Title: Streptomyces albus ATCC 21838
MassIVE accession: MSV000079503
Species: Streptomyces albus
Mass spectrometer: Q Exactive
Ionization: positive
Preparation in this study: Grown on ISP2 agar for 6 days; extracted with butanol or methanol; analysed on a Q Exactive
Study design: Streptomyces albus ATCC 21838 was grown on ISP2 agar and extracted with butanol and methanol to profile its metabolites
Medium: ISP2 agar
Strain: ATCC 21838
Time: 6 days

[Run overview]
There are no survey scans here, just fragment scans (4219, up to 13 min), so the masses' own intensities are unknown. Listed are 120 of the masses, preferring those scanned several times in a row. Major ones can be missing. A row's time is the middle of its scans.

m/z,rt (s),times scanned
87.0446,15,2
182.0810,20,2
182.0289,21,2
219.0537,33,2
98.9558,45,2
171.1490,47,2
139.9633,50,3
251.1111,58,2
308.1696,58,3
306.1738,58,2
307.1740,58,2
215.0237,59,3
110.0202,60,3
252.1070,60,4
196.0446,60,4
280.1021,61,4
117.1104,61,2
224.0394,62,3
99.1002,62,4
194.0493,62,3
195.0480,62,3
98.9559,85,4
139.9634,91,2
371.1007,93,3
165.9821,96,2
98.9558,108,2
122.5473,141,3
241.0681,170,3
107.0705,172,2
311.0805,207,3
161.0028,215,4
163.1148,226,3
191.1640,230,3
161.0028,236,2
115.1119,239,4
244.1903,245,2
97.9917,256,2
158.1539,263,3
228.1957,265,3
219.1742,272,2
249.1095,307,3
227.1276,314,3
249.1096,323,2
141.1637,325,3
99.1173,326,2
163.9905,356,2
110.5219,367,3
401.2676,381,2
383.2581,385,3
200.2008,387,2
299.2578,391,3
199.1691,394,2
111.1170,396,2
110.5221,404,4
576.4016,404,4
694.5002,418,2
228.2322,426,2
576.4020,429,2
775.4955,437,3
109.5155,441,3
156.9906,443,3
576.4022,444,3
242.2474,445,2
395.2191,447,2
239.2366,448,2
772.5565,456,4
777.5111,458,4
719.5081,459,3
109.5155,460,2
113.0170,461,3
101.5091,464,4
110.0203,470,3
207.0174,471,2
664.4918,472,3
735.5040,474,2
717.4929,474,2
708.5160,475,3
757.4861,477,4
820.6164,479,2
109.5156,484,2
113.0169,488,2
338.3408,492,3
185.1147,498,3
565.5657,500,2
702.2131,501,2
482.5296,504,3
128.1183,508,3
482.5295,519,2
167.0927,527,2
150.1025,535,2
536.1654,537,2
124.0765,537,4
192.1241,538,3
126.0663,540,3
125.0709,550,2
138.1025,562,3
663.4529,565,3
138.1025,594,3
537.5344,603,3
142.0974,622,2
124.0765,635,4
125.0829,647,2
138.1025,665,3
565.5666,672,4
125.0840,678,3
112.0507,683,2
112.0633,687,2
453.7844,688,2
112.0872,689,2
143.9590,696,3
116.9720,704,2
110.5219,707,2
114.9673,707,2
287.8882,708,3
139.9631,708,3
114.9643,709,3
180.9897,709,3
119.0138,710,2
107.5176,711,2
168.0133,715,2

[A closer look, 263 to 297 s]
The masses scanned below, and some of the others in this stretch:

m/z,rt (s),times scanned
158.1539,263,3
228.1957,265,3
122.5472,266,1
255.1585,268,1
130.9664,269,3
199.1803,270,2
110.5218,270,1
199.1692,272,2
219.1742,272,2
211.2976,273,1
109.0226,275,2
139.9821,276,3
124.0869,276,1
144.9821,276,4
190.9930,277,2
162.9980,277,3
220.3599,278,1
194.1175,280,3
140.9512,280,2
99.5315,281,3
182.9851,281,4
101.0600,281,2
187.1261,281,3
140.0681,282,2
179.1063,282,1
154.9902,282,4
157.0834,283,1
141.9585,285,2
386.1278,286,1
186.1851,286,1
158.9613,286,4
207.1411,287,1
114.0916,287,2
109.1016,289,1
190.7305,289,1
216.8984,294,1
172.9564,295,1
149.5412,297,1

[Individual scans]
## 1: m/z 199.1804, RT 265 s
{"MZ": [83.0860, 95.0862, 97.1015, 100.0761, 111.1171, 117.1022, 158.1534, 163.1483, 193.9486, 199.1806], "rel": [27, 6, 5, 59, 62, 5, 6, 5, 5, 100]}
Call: Ion formula probably C11H23N2O+. Another ion of the same compound would help confirm this.
Peaks: 83.0860 = C6H11+ (loss of C5H12N2O) | 95.0862 = C7H11+ (loss of C4H12N2O) | 97.1015 = C7H13+ (loss of C4H10N2O) | 100.0761 = C5H10NO+ (loss of C6H13N) | 111.1171 = C8H15+ (loss of C3H8N2O) | 117.1022 = C5H13N2O+ (loss of C6H10) | 158.1534 = C9H20NO+ (loss of C2H3N) | 199.1806 = C11H23N2O+ (precursor)

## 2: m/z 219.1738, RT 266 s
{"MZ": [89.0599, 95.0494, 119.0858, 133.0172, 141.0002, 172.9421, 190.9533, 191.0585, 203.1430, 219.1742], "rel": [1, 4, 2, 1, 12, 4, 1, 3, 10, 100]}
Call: Composition C15H23O+; not identified further.

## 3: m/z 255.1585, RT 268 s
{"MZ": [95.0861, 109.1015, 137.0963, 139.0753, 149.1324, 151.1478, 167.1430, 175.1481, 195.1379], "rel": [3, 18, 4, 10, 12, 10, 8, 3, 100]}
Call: C14H23O4+; most likely C14H22O4 as [M+H]+. No structure assigned.
Peaks: 109.1015 = C8H13+ (loss of C6H10O4) | 139.0753 = C8H11O2+ (loss of C6H12O2) | 149.1324 = C11H17+ (loss of C3H6O4) | 151.1478 = C11H19+ (loss of C3H4O4) | 167.1430 = C11H19O+ (loss of C3H4O3) | 195.1379 = C12H19O2+ (loss of C2H4O2)

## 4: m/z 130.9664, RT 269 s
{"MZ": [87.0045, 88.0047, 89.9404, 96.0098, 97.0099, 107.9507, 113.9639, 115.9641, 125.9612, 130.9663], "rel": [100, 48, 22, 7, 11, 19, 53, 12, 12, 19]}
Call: Likely inorganic or metal-containing ion.

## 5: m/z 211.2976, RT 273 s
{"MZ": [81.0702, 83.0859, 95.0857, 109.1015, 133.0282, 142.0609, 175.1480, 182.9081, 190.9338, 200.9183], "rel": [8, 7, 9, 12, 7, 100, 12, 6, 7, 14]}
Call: No confident formula. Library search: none.

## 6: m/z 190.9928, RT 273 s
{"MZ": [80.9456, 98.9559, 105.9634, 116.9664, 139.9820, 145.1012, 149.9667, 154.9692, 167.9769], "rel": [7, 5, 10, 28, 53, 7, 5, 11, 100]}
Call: Likely inorganic or metal-containing ion.

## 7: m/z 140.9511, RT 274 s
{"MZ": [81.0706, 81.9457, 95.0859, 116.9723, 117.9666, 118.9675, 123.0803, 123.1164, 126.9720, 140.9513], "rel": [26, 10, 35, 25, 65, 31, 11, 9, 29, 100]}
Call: No confident formula. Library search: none.

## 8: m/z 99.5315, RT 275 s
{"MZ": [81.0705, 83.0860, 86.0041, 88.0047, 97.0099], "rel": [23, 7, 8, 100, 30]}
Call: No confident formula. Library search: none.

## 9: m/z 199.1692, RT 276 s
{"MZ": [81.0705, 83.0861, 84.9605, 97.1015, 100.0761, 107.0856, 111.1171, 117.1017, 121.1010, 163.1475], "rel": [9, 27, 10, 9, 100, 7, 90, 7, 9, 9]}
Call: C12H23O2+; most likely C12H22O2 as [M+H]+. No structure assigned.
Peaks: 81.0705 = C6H9+ (loss of C6H14O2) | 83.0861 = C6H11+ (loss of C6H12O2) | 97.1015 = C7H13+ (loss of C5H10O2) | 107.0856 = C8H11+ | 111.1171 = C8H15+ (loss of C4H8O2) | 121.1010 = C9H13+ | 163.1475 = C12H19+ (loss of 2 H2O)

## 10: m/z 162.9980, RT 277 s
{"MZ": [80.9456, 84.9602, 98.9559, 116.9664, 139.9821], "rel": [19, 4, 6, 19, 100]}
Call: Likely inorganic or metal-containing ion.

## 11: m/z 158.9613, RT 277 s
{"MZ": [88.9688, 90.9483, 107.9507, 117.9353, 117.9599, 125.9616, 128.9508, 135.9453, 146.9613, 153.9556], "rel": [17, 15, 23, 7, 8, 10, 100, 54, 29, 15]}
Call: Likely inorganic or metal-containing ion.

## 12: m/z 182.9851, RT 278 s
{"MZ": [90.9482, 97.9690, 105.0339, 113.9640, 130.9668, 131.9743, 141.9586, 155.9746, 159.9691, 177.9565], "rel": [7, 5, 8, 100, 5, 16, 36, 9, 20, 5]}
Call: Likely inorganic or metal-containing ion.

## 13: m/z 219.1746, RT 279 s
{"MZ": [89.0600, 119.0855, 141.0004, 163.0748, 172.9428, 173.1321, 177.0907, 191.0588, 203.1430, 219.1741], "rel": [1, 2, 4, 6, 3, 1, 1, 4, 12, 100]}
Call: Tentatively 3,5-Di-tert-butyl-4-hydroxybenzyl alcohol, CC(C)(C)c1cc(CO)cc(C(C)(C)C)c1O (C15H24O2, [M+H-H2O]+).

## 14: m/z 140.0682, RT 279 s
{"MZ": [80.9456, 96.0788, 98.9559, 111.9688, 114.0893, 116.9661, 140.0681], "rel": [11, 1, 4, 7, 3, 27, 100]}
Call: Likely inorganic or metal-containing ion.

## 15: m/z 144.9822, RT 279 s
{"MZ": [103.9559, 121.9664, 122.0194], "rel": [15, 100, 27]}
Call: Likely inorganic or metal-containing ion.

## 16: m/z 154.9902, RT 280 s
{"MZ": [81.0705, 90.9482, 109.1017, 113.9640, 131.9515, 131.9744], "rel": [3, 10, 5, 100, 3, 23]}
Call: Likely iron adduct ion: FeC4H7N2O+.

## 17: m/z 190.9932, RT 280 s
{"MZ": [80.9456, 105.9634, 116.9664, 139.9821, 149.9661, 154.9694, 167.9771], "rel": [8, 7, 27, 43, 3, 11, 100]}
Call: Likely inorganic or metal-containing ion.

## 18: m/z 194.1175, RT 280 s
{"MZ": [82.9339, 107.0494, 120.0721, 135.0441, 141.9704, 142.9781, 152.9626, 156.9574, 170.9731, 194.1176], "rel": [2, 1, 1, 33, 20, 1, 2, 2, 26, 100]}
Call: Ion formula probably C11H16NO2+. A better scan would help confirm this.

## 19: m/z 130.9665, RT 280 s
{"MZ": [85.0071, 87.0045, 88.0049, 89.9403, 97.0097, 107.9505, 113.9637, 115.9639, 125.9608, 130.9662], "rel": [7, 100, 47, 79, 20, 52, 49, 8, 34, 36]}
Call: Likely inorganic or metal-containing ion.

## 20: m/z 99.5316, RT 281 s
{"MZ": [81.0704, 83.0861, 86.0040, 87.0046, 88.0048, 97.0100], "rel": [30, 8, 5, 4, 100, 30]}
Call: No confident formula. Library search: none.

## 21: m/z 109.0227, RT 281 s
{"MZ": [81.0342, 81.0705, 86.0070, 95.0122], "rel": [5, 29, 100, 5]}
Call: No confident formula. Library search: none.

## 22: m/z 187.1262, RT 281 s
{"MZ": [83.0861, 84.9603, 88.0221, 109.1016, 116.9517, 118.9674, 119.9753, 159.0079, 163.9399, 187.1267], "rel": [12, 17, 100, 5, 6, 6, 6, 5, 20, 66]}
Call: Tentatively 3-cyclohexyl-1,1-dimethylthiourea, CN(C)C(=S)NC1CCCCC1 (C9H18N2S, [M+H]+).
Peaks: 83.0861 = C6H11+ (loss of C3H8N2S) | 88.0221 = C3H6NS+ (loss of C6H13N) | 109.1016 = C8H13+ (loss of CH6N2S) | 187.1267 = C9H19N2S+ (precursor)
Ranked candidates for C9H18N2S [M+H]+: 0.67 3-cyclohexyl-1,1-dimethylthiourea, CN(C)C(=S)NC1CCCCC1 | 0.33 other

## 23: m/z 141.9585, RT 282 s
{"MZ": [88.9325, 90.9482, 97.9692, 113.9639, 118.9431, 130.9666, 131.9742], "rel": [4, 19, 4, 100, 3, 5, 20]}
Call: Likely inorganic or metal-containing ion.

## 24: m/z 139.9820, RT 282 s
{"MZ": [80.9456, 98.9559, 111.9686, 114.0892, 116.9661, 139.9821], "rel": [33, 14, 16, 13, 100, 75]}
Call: Likely inorganic or metal-containing ion.

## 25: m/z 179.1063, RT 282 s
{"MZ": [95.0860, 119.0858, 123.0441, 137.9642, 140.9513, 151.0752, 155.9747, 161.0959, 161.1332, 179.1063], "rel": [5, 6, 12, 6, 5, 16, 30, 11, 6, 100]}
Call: C11H15O2+; most likely C11H14O2 as [M+H]+. No structure assigned.
Peaks: 95.0860 = C7H11+ (loss of C4H4O2) | 119.0858 = C9H11+ (loss of C2H4O2) | 123.0441 = C7H7O2+ (loss of C4H8) | 151.0752 = C9H11O2+ (loss of C2H4) | 161.0959 = C11H13O+ (loss of H2O) | 179.1063 = C11H15O2+ (precursor)
Ranked candidates for C11H14O2 [M+H]+: 0.33 2-Ethoxy-5-(1-propenyl)phenol, CC=Cc1ccc(OCC)c(O)c1 | 0.67 other

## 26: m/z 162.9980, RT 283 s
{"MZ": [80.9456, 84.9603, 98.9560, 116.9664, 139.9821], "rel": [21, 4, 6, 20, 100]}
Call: Likely inorganic or metal-containing ion.

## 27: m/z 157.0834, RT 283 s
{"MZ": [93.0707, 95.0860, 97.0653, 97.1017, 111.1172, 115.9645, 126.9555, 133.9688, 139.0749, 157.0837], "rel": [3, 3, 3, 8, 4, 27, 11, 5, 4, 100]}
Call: No confident formula. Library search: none.

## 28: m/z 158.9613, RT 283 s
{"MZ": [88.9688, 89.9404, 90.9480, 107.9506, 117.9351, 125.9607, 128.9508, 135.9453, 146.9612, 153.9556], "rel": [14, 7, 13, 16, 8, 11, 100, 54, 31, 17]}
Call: Likely salt cluster ion.

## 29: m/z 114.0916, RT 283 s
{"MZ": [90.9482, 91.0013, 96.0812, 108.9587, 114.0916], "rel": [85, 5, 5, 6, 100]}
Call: Composition C6H12NO+; not identified further.

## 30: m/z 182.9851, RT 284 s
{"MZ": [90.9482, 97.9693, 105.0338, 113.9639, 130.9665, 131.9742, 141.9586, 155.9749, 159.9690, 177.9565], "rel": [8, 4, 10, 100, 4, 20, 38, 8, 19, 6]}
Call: Likely inorganic or metal-containing ion.

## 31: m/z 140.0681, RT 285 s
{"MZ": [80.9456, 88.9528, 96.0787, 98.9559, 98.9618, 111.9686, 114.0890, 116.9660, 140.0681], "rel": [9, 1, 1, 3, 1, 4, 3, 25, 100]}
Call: Likely inorganic or metal-containing ion.

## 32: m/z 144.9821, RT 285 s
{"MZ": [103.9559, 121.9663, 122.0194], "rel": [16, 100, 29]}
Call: Likely inorganic or metal-containing ion.

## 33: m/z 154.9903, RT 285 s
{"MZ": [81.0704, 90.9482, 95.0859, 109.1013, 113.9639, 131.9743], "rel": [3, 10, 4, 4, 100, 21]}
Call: Likely iron adduct ion: FeC4H7N2O+.

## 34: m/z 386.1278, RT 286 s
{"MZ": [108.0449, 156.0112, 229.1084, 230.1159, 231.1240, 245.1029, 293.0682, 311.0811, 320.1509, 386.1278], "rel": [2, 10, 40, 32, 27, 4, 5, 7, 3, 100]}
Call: C18H20N5O3S+; most likely C18H19N5O3S as [M+H]+. No structure assigned. Likely class: Benzene and substituted derivatives.
Peaks: 108.0449 = C6H6NO+ | 156.0112 = C6H6NO2S+ | 229.1084 = C12H13N4O+ (loss of C6H7NO2S) | 230.1159 = C12H14N4O+• | 231.1240 = C12H15N4O+ (loss of C6H5NO2S) | 245.1029 = C12H13N4O2+ (loss of C6H7NOS) | 293.0682 = C15H9N4O3+ | 320.1509 = C18H18N5O+ (loss of H2O2S) | 386.1278 = C18H20N5O3S+ (precursor)
Ranked candidates for C18H19N5O3S [M+H]+: 0.11 Nc1ccc(S(=O)(=O)Nc2nc3ccccc3nc2N2CCOCC2)cc1 | 0.89 other

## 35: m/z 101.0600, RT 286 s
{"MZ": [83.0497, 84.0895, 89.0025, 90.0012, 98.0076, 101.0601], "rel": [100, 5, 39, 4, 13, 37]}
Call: C5H9O2+; most likely C5H8O2 as [M+H]+. No structure assigned.
Peaks: 83.0497 = C5H7O+ (loss of H2O) | 101.0601 = C5H9O2+ (precursor)
Ranked candidates for C5H8O2 [M+H]+: 0.14 Glutaraldehyde, O=CCCCC=O | 0.03 3,3-Dimethylacrylic acid, CC(C)=CC(=O)O | 0.83 other

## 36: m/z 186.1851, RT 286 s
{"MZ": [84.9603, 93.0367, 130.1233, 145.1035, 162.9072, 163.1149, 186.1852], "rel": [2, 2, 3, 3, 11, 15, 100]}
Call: Ion formula probably C11H24NO+.

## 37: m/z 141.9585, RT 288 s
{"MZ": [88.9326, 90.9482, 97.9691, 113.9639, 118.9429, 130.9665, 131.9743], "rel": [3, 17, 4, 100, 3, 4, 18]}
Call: Likely inorganic or metal-containing ion.

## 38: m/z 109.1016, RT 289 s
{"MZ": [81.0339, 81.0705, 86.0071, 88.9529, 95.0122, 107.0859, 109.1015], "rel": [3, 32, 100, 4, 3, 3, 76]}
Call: Ion formula probably C8H13+. A better scan would help confirm this.

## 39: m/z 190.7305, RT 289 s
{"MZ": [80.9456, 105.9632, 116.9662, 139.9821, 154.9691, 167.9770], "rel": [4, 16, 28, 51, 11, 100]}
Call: Likely inorganic or metal-containing ion.

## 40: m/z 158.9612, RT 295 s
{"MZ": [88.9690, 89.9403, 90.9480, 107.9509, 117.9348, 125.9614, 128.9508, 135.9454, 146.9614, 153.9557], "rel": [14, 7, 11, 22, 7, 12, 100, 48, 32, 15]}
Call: Likely inorganic or metal-containing ion.

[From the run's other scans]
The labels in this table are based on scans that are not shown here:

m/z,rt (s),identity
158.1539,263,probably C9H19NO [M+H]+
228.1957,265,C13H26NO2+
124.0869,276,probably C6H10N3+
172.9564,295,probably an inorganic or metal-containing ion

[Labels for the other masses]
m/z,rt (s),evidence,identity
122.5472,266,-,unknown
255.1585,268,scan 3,probably C14H22O4 [M+H]+
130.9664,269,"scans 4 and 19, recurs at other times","probably an inorganic or metal-containing ion (perhaps background, or a peak's tail)"
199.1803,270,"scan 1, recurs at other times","tentatively C11H23N2O+ (perhaps background, or a peak's tail)"
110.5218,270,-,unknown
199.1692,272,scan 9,probably C12H22O2 [M+H]+
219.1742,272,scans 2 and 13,"tentatively 3,5-Di-tert-butyl-4-hydroxybenzyl alcohol, C15H24O2 [M+H-H2O]+, usually a lab contaminant"
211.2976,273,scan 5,unknown
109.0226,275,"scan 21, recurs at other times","unknown (perhaps background, or a peak's tail)"
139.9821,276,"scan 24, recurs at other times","probably an inorganic or metal-containing ion (perhaps background, or a peak's tail)"
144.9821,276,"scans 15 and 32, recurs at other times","probably an inorganic or metal-containing ion (perhaps background, or a peak's tail)"
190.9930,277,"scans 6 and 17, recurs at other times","probably an inorganic or metal-containing ion (perhaps background, or a peak's tail)"
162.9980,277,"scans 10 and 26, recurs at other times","probably an inorganic or metal-containing ion (perhaps background, or a peak's tail)"
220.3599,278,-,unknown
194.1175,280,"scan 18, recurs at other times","tentatively C11H16NO2+ (perhaps background, or a peak's tail)"
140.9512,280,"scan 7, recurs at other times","unknown (perhaps background, or a peak's tail)"
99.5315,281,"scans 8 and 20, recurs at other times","unknown (perhaps background, or a peak's tail)"
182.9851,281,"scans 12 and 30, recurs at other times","probably an inorganic or metal-containing ion (perhaps background, or a peak's tail)"
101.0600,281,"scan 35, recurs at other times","probably C5H8O2 [M+H]+ (perhaps background, or a peak's tail)"
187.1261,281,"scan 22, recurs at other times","tentatively 3-cyclohexyl-1,1-dimethylthiourea, C9H18N2S [M+H]+ (perhaps background, or a peak's tail)"
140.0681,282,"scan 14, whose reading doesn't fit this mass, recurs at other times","unknown (perhaps background, or a peak's tail)"
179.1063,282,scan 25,probably C11H14O2 [M+H]+
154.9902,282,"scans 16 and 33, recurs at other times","probably an iron adduct ion (perhaps background, or a peak's tail)"
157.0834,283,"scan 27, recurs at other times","unknown (perhaps background, or a peak's tail)"
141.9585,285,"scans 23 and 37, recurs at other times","probably an inorganic or metal-containing ion (perhaps background, or a peak's tail)"
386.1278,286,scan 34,probably C18H19N5O3S [M+H]+
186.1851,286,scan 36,tentatively C11H24NO+
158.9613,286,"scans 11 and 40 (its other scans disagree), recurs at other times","probably an inorganic or metal-containing ion (perhaps background, or a peak's tail)"
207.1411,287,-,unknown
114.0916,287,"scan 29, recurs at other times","probably C6H12NO+ (perhaps background, or a peak's tail)"
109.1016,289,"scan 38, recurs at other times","tentatively C8H13+ (perhaps background, or a peak's tail)"
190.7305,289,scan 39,probably an inorganic or metal-containing ion
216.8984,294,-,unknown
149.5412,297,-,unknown